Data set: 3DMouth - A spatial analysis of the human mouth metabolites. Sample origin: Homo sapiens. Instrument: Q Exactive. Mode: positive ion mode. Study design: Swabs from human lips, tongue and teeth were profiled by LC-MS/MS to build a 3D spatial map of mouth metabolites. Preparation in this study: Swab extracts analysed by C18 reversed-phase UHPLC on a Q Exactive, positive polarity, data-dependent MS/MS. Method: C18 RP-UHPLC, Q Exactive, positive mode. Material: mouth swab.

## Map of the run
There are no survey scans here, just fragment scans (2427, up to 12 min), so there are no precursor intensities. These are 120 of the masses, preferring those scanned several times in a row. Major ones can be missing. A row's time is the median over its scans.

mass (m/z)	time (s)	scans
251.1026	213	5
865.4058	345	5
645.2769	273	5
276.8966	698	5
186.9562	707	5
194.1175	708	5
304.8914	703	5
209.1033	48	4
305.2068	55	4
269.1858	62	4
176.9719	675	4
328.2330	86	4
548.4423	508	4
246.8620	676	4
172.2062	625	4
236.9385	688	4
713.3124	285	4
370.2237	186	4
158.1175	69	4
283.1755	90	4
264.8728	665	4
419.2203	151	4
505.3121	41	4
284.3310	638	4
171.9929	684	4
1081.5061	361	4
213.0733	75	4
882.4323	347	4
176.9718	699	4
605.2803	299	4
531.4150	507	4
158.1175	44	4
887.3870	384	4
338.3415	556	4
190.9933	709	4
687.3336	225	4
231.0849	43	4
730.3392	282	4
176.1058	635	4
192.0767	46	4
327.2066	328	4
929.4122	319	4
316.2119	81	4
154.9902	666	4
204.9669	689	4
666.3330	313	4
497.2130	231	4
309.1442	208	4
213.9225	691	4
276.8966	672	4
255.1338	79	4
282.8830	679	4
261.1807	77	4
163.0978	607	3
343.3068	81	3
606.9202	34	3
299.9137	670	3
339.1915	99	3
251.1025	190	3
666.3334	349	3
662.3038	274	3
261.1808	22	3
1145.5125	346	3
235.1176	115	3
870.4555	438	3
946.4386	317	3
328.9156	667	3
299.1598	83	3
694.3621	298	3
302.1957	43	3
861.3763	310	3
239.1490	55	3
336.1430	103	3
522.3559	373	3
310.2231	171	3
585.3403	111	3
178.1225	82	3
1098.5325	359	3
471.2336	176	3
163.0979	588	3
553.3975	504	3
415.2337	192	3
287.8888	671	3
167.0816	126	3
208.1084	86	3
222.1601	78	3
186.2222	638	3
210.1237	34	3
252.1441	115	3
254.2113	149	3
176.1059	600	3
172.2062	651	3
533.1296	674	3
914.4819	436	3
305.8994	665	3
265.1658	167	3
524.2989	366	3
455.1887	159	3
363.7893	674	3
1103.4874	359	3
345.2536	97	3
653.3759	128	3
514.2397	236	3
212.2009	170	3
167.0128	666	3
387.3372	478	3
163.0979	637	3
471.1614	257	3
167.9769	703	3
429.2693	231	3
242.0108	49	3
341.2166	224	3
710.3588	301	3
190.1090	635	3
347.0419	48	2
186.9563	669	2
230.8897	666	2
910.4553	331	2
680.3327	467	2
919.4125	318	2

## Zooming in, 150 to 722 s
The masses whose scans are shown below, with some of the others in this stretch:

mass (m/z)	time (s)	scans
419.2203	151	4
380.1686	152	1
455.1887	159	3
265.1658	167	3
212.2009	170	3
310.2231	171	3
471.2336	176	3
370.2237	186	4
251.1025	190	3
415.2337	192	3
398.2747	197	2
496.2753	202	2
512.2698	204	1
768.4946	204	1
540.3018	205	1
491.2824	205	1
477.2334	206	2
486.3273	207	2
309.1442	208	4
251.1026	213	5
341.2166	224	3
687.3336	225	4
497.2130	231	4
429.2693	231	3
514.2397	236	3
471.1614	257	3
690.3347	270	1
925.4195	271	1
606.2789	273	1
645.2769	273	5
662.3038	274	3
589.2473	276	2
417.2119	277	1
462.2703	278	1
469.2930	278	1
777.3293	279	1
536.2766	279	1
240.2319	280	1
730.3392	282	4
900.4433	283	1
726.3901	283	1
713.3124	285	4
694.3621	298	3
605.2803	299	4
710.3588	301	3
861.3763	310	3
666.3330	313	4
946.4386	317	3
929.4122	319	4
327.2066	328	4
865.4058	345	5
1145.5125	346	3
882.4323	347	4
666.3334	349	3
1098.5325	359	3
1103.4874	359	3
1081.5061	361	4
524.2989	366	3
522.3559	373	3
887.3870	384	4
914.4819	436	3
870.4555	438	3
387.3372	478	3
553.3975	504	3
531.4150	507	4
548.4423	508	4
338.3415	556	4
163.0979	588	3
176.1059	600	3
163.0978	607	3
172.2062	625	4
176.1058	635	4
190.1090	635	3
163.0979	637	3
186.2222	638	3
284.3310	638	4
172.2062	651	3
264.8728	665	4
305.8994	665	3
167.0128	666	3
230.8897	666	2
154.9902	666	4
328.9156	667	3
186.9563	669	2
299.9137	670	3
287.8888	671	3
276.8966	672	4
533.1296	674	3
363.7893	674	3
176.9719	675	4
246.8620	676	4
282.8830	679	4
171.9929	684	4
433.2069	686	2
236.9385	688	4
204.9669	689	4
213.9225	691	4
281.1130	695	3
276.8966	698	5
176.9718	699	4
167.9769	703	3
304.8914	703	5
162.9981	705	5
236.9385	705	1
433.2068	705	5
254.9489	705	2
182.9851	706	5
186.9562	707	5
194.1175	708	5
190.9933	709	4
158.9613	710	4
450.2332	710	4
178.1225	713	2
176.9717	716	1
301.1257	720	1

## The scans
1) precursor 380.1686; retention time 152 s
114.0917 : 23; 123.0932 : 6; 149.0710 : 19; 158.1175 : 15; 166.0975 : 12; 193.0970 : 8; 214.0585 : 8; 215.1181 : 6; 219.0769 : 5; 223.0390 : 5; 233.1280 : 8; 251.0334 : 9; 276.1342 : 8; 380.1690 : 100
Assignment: Ion C18H23N5NaO3+, likely [M+Na]+ of C18H23N5O3; structure open. Another ion of the same compound would help confirm this. Confidence 0.76.
Annotated peaks:
- 380.1690 = C18H23N5NaO3+ precursor
- 219.0769 = C11H11N2O3+ loss of C7H12N3Na
- 215.1181 = C13H15N2O+ loss of C5H8N3NaO2
- 214.0585 = C9H9N3NaO2+ loss of C9H14N2O
- 193.0970 = C10H13N2O2+ loss of C8H10N3NaO
- 166.0975 = C8H12N3O+
- 158.1175 = C8H16NO2+
- 149.0710 = C8H9N2O+
- 114.0917 = C6H12NO+

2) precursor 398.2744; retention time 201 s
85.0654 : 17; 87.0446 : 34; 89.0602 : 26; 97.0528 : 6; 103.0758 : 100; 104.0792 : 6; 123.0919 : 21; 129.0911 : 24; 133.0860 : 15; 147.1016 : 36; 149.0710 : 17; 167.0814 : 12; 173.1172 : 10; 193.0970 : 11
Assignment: [M+NH4]+ of C18H36O8; best candidate, uncertain: C=CCOCCOCCOCCOCCOCCOCCOCCOC. Confidence 0.65.
Structure candidates for C18H36O8 [M+NH4]+, most likely first:
- C=CCOCCOCCOCCOCCOCCOCCOCCOC, p=0.65
- other, p=0.35
Annotated peaks:
- 173.1172 = C9H17O3+
- 147.1016 = C7H15O3+
- 133.0860 = C6H13O3+
- 129.0911 = C7H13O2+
- 103.0758 = C5H11O2+
- 89.0602 = C4H9O2+
- 87.0446 = C4H7O2+
- 85.0654 = C5H9O+

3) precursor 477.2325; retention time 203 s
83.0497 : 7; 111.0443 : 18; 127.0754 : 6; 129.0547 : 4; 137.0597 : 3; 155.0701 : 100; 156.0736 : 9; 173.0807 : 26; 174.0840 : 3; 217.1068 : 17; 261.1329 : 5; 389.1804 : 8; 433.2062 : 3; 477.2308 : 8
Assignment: Ion C22H37O11+, likely [M+H]+ of C22H36O11; structure open. Confidence 0.79.
Structure candidates for C22H36O11 [M+H]+, most likely first:
- O=C1CCCCC(=O)OCCOCCOC(=O)CCCCC(=O)OCCOCCOCCO1 (in silico), p=0.20
- other, p=0.80
Annotated peaks:
- 477.2308 = C22H37O11+ precursor
- 389.1804 = C18H29O9+ loss of C4H8O2
- 261.1329 = C12H21O6+
- 217.1068 = C10H17O5+
- 127.0754 = C7H11O2+
- 111.0443 = C6H7O2+
- 83.0497 = C5H7O+

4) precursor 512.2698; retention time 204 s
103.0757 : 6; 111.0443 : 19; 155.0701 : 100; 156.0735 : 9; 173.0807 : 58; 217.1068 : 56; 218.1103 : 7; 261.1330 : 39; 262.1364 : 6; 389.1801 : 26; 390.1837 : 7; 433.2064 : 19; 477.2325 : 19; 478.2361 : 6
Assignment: Ion formula probably C22H42NO12+. Confidence 0.55.
Structure candidates for C22H38O12 [M+NH4]+, most likely first:
- O=C(CCCCC(=O)OCCOC(=O)CCCCC(=O)OCCOCCO)OCCOCCO (in silico), p=0.15
- other, p=0.85
Annotated peaks:
- 477.2325 = C22H37O11+ loss of H2O + NH3
- 433.2064 = C20H33O10+
- 261.1330 = C12H21O6+
- 217.1068 = C10H17O5+
- 111.0443 = C6H7O2+
- 103.0757 = C5H11O2+

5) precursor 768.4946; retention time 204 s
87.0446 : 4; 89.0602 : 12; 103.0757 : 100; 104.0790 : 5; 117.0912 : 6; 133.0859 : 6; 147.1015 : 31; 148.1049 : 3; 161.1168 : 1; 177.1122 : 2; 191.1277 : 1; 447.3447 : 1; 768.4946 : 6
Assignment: [M+NH4]+ of C34H70O17; best candidate, uncertain: COCCOCCOCCOCCOCCOCCOCCOCCOCCOCCOCCOCCOCCOCCOCCOCCOC. Confidence 0.64.
Structure candidates for C34H70O17 [M+NH4]+, most likely first:
- COCCOCCOCCOCCOCCOCCOCCOCCOCCOCCOCCOCCOCCOCCOCCOCCOC, p=0.64
- other, p=0.36
Annotated peaks:
- 768.4946 = C34H74NO17+ precursor
- 147.1015 = C7H15O3+
- 133.0859 = C6H13O3+
- 117.0912 = C6H13O2+
- 103.0757 = C5H11O2+
- 89.0602 = C4H9O2+

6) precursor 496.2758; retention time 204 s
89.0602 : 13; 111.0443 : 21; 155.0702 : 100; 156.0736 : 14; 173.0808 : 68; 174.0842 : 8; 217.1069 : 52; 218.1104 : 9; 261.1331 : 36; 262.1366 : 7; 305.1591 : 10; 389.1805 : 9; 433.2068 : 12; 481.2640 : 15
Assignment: Ion C22H42NO11+, likely [M+NH4]+ of C22H38O11; structure open. Confidence 0.83.
Annotated peaks:
- 433.2068 = C20H33O10+
- 305.1591 = C14H25O7+ loss of C8H17NO4
- 261.1331 = C12H21O6+
- 217.1069 = C10H17O5+
- 111.0443 = C6H7O2+
- 89.0602 = C4H9O2+

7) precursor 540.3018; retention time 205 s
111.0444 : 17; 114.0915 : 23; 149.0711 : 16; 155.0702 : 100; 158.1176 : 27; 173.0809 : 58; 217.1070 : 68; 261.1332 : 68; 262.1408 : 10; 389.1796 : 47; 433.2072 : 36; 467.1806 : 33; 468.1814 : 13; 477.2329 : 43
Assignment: Ion formula probably C24H46NO12+. Confidence 0.76.
Annotated peaks:
- 477.2329 = C22H37O11+
- 261.1332 = C12H21O6+
- 217.1070 = C10H17O5+
- 158.1176 = C8H16NO2+
- 111.0444 = C6H7O2+

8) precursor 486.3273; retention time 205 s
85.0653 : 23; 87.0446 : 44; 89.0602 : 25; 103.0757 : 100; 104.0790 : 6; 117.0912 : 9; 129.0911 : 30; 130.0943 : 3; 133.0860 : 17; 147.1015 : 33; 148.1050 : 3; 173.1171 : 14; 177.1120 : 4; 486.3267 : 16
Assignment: [M+NH4]+ of C22H44O10; best candidate, uncertain: C=CCOCCOCCOCCOCCOCCOCCOCCOCCOCCOC. Confidence 0.61.
Structure candidates for C22H44O10 [M+NH4]+, most likely first:
- C=CCOCCOCCOCCOCCOCCOCCOCCOCCOCCOC, p=0.61
- other, p=0.39
Annotated peaks:
- 486.3267 = C22H48NO10+ precursor
- 177.1120 = C8H17O4+
- 173.1171 = C9H17O3+
- 147.1015 = C7H15O3+
- 133.0860 = C6H13O3+
- 129.0911 = C7H13O2+
- 117.0912 = C6H13O2+
- 103.0757 = C5H11O2+
- 89.0602 = C4H9O2+
- 87.0446 = C4H7O2+
- 85.0653 = C5H9O+

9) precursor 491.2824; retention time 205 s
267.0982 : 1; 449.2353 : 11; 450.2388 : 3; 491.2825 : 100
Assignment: Elutes with scan 8, and together they fit one molecule, C22H44O10, as [M+NH4]+ there and [M+Na]+ here. That would make the ion C22H44NaO10+.
Annotated peaks:
- 491.2825 = C22H44NaO10+ precursor
- 449.2353 = C19H38NaO10+ loss of C3H6

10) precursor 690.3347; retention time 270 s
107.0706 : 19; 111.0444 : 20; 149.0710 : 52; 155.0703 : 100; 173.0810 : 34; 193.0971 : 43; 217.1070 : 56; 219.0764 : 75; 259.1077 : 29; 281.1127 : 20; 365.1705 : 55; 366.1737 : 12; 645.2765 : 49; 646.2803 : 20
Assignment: Neutral losses: C2H7N to 645.2765. Fragments with one fitting formula: 107.0706 C4H11O3+.

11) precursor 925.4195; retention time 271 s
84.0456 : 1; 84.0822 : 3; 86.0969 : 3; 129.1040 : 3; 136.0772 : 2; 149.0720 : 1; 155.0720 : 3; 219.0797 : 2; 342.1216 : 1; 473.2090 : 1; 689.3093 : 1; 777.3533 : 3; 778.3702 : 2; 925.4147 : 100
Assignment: Fragments with one fitting formula: 136.0772 C8H10NO+, 86.0969 C5H12N+, 84.0456 C4H6NO+. Often a marker: 136.0772 (tyrosine immonium), 86.0969 (leucine or isoleucine immonium), 84.0456 (glutamate or glutamine fragment); isomers are possible.

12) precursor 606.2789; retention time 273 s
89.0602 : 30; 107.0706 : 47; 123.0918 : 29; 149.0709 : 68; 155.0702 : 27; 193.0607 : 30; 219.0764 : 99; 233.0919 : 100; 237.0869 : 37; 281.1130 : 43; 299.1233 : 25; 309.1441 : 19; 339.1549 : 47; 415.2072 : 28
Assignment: Ion formula probably C28H40N5O10+. Confidence 0.65.
Annotated peaks:
- 339.1549 = C16H23N2O6+
- 281.1130 = C13H17N2O5+
- 237.0869 = C11H13N2O4+
- 233.0919 = C12H13N2O3+
- 219.0764 = C11H11N2O3+
- 193.0607 = C9H9N2O3+
- 149.0709 = C8H9N2O+
- 123.0918 = C7H11N2+
- 107.0706 = C4H11O3+
- 89.0602 = C4H9O2+

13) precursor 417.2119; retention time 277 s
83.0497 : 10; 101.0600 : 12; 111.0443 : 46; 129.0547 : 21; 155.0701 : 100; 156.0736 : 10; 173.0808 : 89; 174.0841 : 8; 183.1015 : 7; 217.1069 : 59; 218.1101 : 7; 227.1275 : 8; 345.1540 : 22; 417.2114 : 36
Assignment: Ion C20H33O9+, likely [M+H]+ of C20H32O9; structure open. Confidence 0.73.
Structure candidates for C20H32O9 [M+H]+, most likely first:
- O=C1CCCCC(=O)OCCOCCOC(=O)CCCCC(=O)OCCCCO1 (in silico), p=0.12
- CC1CCOC(=O)CCCCC(=O)OCCOCCOC(=O)CCCCC(=O)O1 (in silico), p=0.03
- other, p=0.85
Annotated peaks:
- 417.2114 = C20H33O9+ precursor
- 345.1540 = C16H25O8+ loss of C4H8O
- 227.1275 = C12H19O4+ loss of C8H14O5
- 217.1069 = C10H17O5+
- 183.1015 = C10H15O3+
- 129.0547 = C6H9O3+
- 111.0443 = C6H7O2+
- 101.0600 = C5H9O2+
- 83.0497 = C5H7O+

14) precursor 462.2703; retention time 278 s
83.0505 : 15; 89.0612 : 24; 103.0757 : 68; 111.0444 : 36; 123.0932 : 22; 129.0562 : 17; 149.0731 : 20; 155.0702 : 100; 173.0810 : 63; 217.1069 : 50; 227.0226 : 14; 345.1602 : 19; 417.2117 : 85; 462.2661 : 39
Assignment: Ion formula probably C22H40NO9+. This spectrum alone may not be enough to confirm it. Confidence 0.56.
Annotated peaks:
- 462.2661 = C22H40NO9+ precursor
- 417.2117 = C20H33O9+ loss of C2H7N
- 217.1069 = C10H17O5+
- 111.0444 = C6H7O2+
- 103.0757 = C5H11O2+

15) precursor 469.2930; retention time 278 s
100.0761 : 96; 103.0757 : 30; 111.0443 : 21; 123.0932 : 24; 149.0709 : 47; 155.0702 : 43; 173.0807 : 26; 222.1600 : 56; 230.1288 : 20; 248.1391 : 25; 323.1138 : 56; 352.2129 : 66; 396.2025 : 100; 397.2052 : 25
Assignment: Ion C25H37N6O3+, likely [M+H]+ of C25H36N6O3; structure open. Confidence 0.81.
Annotated peaks:
- 396.2025 = C21H26N5O3+ loss of C4H11N
- 352.2129 = C20H26N5O+ loss of C5H11NO2
- 248.1391 = C13H18N3O2+
- 230.1288 = C13H16N3O+
- 222.1600 = C12H20N3O+
- 149.0709 = C8H9N2O+
- 111.0443 = C6H7O2+
- 103.0757 = C5H11O2+
- 100.0761 = C5H10NO+

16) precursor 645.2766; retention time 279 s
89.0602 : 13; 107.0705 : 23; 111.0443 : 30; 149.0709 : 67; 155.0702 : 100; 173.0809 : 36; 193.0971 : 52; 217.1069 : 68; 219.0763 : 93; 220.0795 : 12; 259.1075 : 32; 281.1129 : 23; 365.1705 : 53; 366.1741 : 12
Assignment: Fragments with one fitting formula: 107.0705 C4H11O3+, 89.0602 C4H9O2+.

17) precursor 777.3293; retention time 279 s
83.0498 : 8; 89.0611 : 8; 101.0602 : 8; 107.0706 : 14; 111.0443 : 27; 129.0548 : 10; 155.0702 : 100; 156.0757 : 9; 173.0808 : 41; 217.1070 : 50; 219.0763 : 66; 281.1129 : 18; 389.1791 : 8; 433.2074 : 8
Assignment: Fragments with one fitting formula: 107.0706 C4H11O3+, 83.0498 C5H7O+.

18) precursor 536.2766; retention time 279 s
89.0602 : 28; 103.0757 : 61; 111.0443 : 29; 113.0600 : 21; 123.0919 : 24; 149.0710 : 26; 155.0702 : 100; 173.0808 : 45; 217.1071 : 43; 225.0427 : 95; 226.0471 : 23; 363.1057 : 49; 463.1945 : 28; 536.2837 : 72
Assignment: Fragments with one fitting formula: 123.0919 C7H11N2+, 89.0602 C4H9O2+. Often a marker: 89.0602 (polyethylene glycol unit); isomers are possible.

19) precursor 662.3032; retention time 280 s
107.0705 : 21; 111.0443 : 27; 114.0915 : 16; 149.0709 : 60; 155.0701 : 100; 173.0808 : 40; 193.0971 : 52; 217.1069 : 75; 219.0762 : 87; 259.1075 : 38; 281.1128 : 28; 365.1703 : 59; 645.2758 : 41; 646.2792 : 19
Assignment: Ion formula probably C31H44N5O11+. Confidence 0.63.
Annotated peaks:
- 645.2758 = C31H41N4O11+ loss of NH3
- 259.1075 = C14H15N2O3+
- 219.0762 = C11H11N2O3+
- 217.1069 = C10H17O5+
- 193.0971 = C10H13N2O2+
- 149.0709 = C8H9N2O+
- 114.0915 = C6H12NO+
- 111.0443 = C6H7O2+
- 107.0705 = C4H11O3+

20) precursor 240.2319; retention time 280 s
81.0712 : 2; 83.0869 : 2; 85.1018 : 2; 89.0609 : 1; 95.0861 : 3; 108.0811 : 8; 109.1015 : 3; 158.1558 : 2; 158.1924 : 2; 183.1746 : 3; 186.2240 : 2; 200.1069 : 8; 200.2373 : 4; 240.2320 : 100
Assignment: Ion formula C15H30NO+; adduct and structure open. Confidence 1.00.
Annotated peaks:
- 240.2320 = C15H30NO+ precursor
- 183.1746 = C12H23O+ loss of C3H7N
- 109.1015 = C8H13+ loss of C7H17NO
- 108.0811 = C7H10N+
- 95.0861 = C7H11+ loss of C8H19NO
- 85.1018 = C6H13+ loss of C9H17NO
- 83.0869 = C6H11+ loss of C9H19NO
- 81.0712 = C6H9+ loss of C9H21NO

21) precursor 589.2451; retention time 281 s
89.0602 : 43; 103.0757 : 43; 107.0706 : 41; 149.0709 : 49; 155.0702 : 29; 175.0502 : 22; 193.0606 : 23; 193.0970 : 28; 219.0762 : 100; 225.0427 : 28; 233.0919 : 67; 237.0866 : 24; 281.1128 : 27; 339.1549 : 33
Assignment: Fragments with one fitting formula: 107.0706 C4H11O3+, 89.0602 C4H9O2+. Often a marker: 89.0602 (polyethylene glycol unit); isomers are possible.

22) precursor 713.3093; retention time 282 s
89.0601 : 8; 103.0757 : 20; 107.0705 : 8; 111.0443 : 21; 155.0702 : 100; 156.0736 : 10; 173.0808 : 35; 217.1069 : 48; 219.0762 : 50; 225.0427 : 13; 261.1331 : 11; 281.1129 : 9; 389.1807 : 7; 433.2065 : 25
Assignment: Fragments with one fitting formula: 107.0705 C4H11O3+, 89.0601 C4H9O2+.

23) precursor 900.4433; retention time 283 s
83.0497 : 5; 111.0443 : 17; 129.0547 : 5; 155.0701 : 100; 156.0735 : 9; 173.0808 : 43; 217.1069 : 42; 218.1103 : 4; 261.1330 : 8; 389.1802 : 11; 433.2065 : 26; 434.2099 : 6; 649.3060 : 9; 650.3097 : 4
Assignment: Ion C40H70NO21+, likely [M+NH4]+ of C40H66O21; structure open. Confidence 0.85.
Annotated peaks:
- 649.3060 = C30H49O15+
- 433.2065 = C20H33O10+
- 389.1802 = C18H29O9+
- 261.1330 = C12H21O6+
- 217.1069 = C10H17O5+
- 129.0547 = C6H9O3+
- 111.0443 = C6H7O2+
- 83.0497 = C5H7O+

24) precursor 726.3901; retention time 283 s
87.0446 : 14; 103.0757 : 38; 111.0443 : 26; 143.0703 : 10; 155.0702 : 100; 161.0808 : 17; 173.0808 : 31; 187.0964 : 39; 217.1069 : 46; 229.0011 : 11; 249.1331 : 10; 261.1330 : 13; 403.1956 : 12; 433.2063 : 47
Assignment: Fragments with one fitting formula: 87.0446 C4H7O2+. Formula candidates: C33H60NO16+ 0.48.

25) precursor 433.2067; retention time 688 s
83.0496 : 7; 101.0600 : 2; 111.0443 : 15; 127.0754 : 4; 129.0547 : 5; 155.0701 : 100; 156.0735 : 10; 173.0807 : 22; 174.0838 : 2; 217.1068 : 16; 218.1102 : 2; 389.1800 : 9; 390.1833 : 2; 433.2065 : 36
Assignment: [M+H]+ of C20H32O10; best candidate, uncertain: 1,4,7,14,17,20-hexaoxacyclohexacosane-8,13,21,26-tetrone, O=C1CCCCC(=O)OCCOCCOC(=O)CCCCC(=O)OCCOCCO1. Confidence 0.67.
Structure candidates for C20H32O10 [M+H]+, most likely first:
- 1,4,7,14,17,20-hexaoxacyclohexacosane-8,13,21,26-tetrone, O=C1CCCCC(=O)OCCOCCOC(=O)CCCCC(=O)OCCOCCO1, p=0.67
- other, p=0.33
Annotated peaks:
- 433.2065 = C20H33O10+ precursor
- 389.1800 = C18H29O9+ loss of C2H4O
- 217.1068 = C10H17O5+
- 129.0547 = C6H9O3+
- 127.0754 = C7H11O2+
- 111.0443 = C6H7O2+
- 83.0496 = C5H7O+

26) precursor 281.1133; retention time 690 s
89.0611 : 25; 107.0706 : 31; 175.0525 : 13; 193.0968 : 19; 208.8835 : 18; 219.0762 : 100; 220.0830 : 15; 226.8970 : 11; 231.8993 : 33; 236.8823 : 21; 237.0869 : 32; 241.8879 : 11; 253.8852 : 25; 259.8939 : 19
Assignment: Fragments with one fitting formula: 107.0706 C4H11O3+, 89.0611 C4H9O2+. Often a marker: 89.0611 (polyethylene glycol unit); isomers are possible.

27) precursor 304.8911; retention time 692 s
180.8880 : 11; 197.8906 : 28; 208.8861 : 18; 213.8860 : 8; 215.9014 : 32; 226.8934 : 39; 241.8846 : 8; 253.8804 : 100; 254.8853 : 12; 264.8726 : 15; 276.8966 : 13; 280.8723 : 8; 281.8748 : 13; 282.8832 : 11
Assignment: Likely inorganic or metal-containing ion. Confidence 0.80.

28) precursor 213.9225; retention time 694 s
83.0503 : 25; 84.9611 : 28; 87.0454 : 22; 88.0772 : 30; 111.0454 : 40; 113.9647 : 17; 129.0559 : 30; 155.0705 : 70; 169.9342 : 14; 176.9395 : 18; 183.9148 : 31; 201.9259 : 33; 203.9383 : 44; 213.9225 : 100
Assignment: Reads as iron adduct ion (FeC5H3N2O2Cl+). Confidence 0.87.

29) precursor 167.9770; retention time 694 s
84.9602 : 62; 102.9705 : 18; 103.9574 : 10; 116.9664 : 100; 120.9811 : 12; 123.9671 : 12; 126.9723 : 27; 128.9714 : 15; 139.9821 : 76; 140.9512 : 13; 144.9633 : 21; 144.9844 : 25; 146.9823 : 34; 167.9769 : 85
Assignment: Likely inorganic or metal-containing ion. Confidence 0.80.

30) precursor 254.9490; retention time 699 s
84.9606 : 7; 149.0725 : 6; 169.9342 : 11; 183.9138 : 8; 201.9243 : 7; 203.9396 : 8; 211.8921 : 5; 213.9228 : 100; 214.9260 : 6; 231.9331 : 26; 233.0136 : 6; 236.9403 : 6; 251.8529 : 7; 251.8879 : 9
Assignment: Likely inorganic or metal-containing ion. Confidence 0.80.

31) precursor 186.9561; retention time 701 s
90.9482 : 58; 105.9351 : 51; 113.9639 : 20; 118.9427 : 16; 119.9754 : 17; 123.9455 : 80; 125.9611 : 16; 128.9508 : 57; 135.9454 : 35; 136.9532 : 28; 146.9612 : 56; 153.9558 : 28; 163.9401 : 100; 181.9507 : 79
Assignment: Likely inorganic or metal-containing ion. Confidence 0.80.

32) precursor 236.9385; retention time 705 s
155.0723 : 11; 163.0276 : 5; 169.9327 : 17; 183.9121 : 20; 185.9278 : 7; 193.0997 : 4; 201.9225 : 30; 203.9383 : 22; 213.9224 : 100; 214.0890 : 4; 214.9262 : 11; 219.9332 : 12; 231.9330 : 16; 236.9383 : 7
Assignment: Likely inorganic or metal-containing ion. Confidence 0.80.

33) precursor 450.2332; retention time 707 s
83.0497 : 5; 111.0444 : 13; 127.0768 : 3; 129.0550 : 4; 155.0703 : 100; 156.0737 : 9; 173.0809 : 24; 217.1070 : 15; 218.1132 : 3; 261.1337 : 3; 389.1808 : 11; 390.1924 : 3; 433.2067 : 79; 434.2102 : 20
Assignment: [M+NH4]+ of C20H32O10, probably 1,4,7,14,17,20-hexaoxacyclohexacosane-8,13,21,26-tetrone, O=C1CCCCC(=O)OCCOCCOC(=O)CCCCC(=O)OCCOCCO1. Confidence 0.74.
Structure candidates for C20H32O10 [M+NH4]+, most likely first:
- 1,4,7,14,17,20-hexaoxacyclohexacosane-8,13,21,26-tetrone, O=C1CCCCC(=O)OCCOCCOC(=O)CCCCC(=O)OCCOCCO1, p=0.74
- other, p=0.26
Annotated peaks:
- 433.2067 = C20H33O10+ loss of NH3
- 389.1808 = C18H29O9+ loss of C2H7NO
- 217.1070 = C10H17O5+
- 111.0444 = C6H7O2+
- 83.0497 = C5H7O+

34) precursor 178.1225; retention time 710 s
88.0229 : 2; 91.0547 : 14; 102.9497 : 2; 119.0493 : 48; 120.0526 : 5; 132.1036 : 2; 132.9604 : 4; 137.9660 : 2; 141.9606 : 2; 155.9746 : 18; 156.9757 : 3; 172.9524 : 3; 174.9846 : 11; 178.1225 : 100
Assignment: Ion formula probably C11H16NO+. Confidence 0.87.
Annotated peaks:
- 178.1225 = C11H16NO+ precursor
- 119.0493 = C8H7O+ loss of C3H9N
- 91.0547 = C7H7+ loss of C4H9NO

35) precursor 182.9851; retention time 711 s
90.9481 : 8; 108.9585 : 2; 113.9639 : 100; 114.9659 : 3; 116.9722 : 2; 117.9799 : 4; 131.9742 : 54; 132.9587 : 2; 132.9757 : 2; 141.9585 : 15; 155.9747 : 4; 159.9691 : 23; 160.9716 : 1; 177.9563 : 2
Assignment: Likely inorganic or metal-containing ion. Confidence 0.80.

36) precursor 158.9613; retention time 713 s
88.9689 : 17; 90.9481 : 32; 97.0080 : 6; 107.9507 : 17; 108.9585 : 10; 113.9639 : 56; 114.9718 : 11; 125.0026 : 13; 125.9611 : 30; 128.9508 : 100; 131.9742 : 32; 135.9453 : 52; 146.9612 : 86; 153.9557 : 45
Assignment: Likely inorganic or metal-containing ion. Confidence 0.80.

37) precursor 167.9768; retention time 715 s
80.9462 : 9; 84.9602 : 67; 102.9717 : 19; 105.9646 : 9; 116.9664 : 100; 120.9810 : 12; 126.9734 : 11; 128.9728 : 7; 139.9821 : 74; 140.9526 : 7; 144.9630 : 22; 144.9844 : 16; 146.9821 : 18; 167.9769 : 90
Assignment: Likely inorganic or metal-containing ion. Confidence 0.80.

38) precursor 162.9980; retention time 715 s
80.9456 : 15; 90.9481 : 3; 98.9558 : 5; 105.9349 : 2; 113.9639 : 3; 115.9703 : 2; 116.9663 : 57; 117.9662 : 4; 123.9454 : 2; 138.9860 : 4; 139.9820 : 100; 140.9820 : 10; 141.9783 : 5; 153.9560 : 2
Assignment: Likely inorganic or metal-containing ion. Confidence 0.80.

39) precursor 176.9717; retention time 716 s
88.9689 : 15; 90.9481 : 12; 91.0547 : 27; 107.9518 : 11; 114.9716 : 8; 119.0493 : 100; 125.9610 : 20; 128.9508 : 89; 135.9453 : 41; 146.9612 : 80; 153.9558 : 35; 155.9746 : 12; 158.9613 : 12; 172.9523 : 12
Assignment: Likely inorganic or metal-containing ion. Confidence 0.80.

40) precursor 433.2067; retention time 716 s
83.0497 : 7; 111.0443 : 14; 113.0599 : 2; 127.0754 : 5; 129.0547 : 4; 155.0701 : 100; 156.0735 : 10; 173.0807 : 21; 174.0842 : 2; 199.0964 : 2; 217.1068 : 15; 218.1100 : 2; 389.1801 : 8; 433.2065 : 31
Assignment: [M+H]+ of C20H32O10; best candidate, uncertain: 1,4,7,14,17,20-hexaoxacyclohexacosane-8,13,21,26-tetrone, O=C1CCCCC(=O)OCCOCCOC(=O)CCCCC(=O)OCCOCCO1. Confidence 0.67.
Structure candidates for C20H32O10 [M+H]+, most likely first:
- 1,4,7,14,17,20-hexaoxacyclohexacosane-8,13,21,26-tetrone, O=C1CCCCC(=O)OCCOCCOC(=O)CCCCC(=O)OCCOCCO1, p=0.67
- other, p=0.33
Annotated peaks:
- 433.2065 = C20H33O10+ precursor
- 389.1801 = C18H29O9+ loss of C2H4O
- 217.1068 = C10H17O5+
- 129.0547 = C6H9O3+
- 127.0754 = C7H11O2+
- 111.0443 = C6H7O2+
- 83.0497 = C5H7O+

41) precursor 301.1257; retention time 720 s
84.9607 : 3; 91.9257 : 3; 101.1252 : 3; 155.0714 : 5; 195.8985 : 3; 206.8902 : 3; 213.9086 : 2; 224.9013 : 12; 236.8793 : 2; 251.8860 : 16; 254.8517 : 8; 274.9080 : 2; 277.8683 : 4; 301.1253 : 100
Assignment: Unassigned.

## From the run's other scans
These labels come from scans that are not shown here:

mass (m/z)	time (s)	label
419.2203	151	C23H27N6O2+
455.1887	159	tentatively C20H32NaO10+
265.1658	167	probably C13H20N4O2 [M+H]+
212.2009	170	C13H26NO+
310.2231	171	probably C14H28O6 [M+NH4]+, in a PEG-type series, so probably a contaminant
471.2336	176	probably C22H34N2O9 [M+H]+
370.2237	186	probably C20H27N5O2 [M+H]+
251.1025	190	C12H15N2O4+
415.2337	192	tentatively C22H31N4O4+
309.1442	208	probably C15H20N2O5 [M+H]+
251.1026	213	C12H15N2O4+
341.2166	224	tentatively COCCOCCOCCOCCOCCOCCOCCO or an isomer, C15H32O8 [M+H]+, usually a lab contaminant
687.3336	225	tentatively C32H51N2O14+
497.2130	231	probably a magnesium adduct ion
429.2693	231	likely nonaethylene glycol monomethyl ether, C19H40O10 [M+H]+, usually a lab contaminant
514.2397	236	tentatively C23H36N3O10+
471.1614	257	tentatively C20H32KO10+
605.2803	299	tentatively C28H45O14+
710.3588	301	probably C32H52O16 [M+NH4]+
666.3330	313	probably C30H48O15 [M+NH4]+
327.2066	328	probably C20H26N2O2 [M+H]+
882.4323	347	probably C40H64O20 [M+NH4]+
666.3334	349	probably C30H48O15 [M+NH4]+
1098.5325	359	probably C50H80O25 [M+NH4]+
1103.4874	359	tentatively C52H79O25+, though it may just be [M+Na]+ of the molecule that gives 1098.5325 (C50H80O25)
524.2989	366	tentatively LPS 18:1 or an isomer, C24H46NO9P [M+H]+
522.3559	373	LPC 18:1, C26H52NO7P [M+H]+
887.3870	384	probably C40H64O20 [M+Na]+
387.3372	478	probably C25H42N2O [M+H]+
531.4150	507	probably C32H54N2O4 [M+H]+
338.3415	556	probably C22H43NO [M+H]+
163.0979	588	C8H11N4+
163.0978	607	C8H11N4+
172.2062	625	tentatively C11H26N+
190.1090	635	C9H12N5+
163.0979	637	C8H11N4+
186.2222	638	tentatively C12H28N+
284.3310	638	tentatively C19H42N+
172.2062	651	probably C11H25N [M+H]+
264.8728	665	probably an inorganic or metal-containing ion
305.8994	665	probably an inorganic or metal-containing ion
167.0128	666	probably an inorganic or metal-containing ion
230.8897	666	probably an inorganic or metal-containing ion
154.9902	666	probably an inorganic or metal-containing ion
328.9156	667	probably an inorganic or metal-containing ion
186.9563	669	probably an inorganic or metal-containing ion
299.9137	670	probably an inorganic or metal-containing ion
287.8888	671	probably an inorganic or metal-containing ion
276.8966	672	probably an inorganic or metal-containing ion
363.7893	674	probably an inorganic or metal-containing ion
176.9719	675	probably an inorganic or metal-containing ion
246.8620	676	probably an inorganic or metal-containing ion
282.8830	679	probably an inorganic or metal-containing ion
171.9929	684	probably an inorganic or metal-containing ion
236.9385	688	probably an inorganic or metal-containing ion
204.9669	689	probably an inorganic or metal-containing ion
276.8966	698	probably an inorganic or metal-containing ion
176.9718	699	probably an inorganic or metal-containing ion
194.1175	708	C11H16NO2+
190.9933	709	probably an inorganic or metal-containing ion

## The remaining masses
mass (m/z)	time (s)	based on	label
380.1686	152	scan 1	probably C18H23N5O3 [M+Na]+
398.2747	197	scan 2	tentatively C=CCOCCOCCOCCOCCOCCOCCOCCOC, C18H36O8 [M+NH4]+, usually a lab contaminant
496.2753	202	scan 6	probably C22H38O11 [M+NH4]+
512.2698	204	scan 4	tentatively C22H42NO12+
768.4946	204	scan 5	tentatively COCCOCCOCCOCCOCCOCCOCCOCCOCCOCCOCCOCCOCCOCCOCCOCCOC, C34H70O17 [M+NH4]+, usually a lab contaminant
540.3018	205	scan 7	tentatively C24H46NO12+
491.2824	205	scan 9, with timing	probably [M+Na]+ of the molecule that gives 486.3273 (tentatively C=CCOCCOCCOCCOCCOCCOCCOCCOCCOCCOC), usually a lab contaminant
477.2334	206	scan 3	probably C22H36O11 [M+H]+
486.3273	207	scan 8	tentatively C=CCOCCOCCOCCOCCOCCOCCOCCOCCOCCOC, C22H44O10 [M+NH4]+, usually a lab contaminant
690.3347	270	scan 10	unassigned
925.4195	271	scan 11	unassigned
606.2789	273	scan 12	tentatively C28H40N5O10+
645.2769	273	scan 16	unassigned
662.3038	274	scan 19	tentatively C31H44N5O11+
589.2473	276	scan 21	unassigned
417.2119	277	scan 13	probably C20H32O9 [M+H]+
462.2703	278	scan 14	tentatively C22H40NO9+
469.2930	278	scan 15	probably C25H36N6O3 [M+H]+
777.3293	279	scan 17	unassigned
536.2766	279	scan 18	unassigned
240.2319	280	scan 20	C15H30NO+
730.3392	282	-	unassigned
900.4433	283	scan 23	probably C40H66O21 [M+NH4]+
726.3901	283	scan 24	unassigned
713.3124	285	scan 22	unassigned
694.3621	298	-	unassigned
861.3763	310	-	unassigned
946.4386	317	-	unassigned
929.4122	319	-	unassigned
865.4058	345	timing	probably [M+H]+ of the molecule that gives 882.4323 (C40H64O20)
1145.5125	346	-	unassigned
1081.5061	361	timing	probably [M+H]+ of the molecule that gives 1098.5325 (C50H80O25)
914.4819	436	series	likely an ethoxylated polymer, in a series 44.026 Da apart in neutral mass
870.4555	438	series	likely an ethoxylated polymer, in a series 44.026 Da apart in neutral mass
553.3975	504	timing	probably [M+Na]+ of the molecule that gives 531.4150 (C32H54N2O4)
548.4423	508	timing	probably [M+NH4]+ of the molecule that gives 531.4150 (C32H54N2O4)
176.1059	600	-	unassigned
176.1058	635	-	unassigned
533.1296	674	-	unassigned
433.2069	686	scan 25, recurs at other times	tentatively 1,4,7,14,17,20-hexaoxacyclohexacosane-8,13,21,26-tetrone, C20H32O10 [M+H]+, usually a lab contaminant (perhaps background, or a peak's tail)
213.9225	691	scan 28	probably an iron adduct ion
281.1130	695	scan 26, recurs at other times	unassigned (perhaps background, or a peak's tail)
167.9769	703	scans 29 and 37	probably an inorganic or metal-containing ion
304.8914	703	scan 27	probably an inorganic or metal-containing ion
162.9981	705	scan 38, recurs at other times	probably an inorganic or metal-containing ion (perhaps background, or a peak's tail)
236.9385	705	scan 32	probably an inorganic or metal-containing ion
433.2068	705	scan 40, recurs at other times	tentatively 1,4,7,14,17,20-hexaoxacyclohexacosane-8,13,21,26-tetrone, C20H32O10 [M+H]+, usually a lab contaminant (perhaps background, or a peak's tail)
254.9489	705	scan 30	probably an inorganic or metal-containing ion
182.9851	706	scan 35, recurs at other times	probably an inorganic or metal-containing ion (perhaps background, or a peak's tail)
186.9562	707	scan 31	probably an inorganic or metal-containing ion
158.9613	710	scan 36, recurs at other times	probably an inorganic or metal-containing ion (perhaps background, or a peak's tail)
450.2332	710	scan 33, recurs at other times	likely 1,4,7,14,17,20-hexaoxacyclohexacosane-8,13,21,26-tetrone, C20H32O10 [M+NH4]+, usually a lab contaminant (perhaps background, or a peak's tail)
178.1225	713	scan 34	tentatively C11H16NO+
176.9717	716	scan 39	probably an inorganic or metal-containing ion
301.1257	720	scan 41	unassigned

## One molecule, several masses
- At 207 s, 2 masses probably come from one molecule, tentatively C=CCOCCOCCOCCOCCOCCOCCOCCOCCOCCOC (C22H44O10), usually a lab contaminant: 486.3273 [M+NH4]+ and 491.2824 [M+Na]+.
- At 347 s, 2 masses probably come from one molecule, C40H64O20: 882.4323 [M+NH4]+ and 865.4058 [M+H]+.
- At 359 s, 2 masses probably come from one molecule, C50H80O25: 1098.5325 [M+NH4]+ and 1081.5061 [M+H]+.
- At 507 s, 3 masses probably come from one molecule, C32H54N2O4: 531.4150 [M+H]+, 553.3975 [M+Na]+ and 548.4423 [M+NH4]+.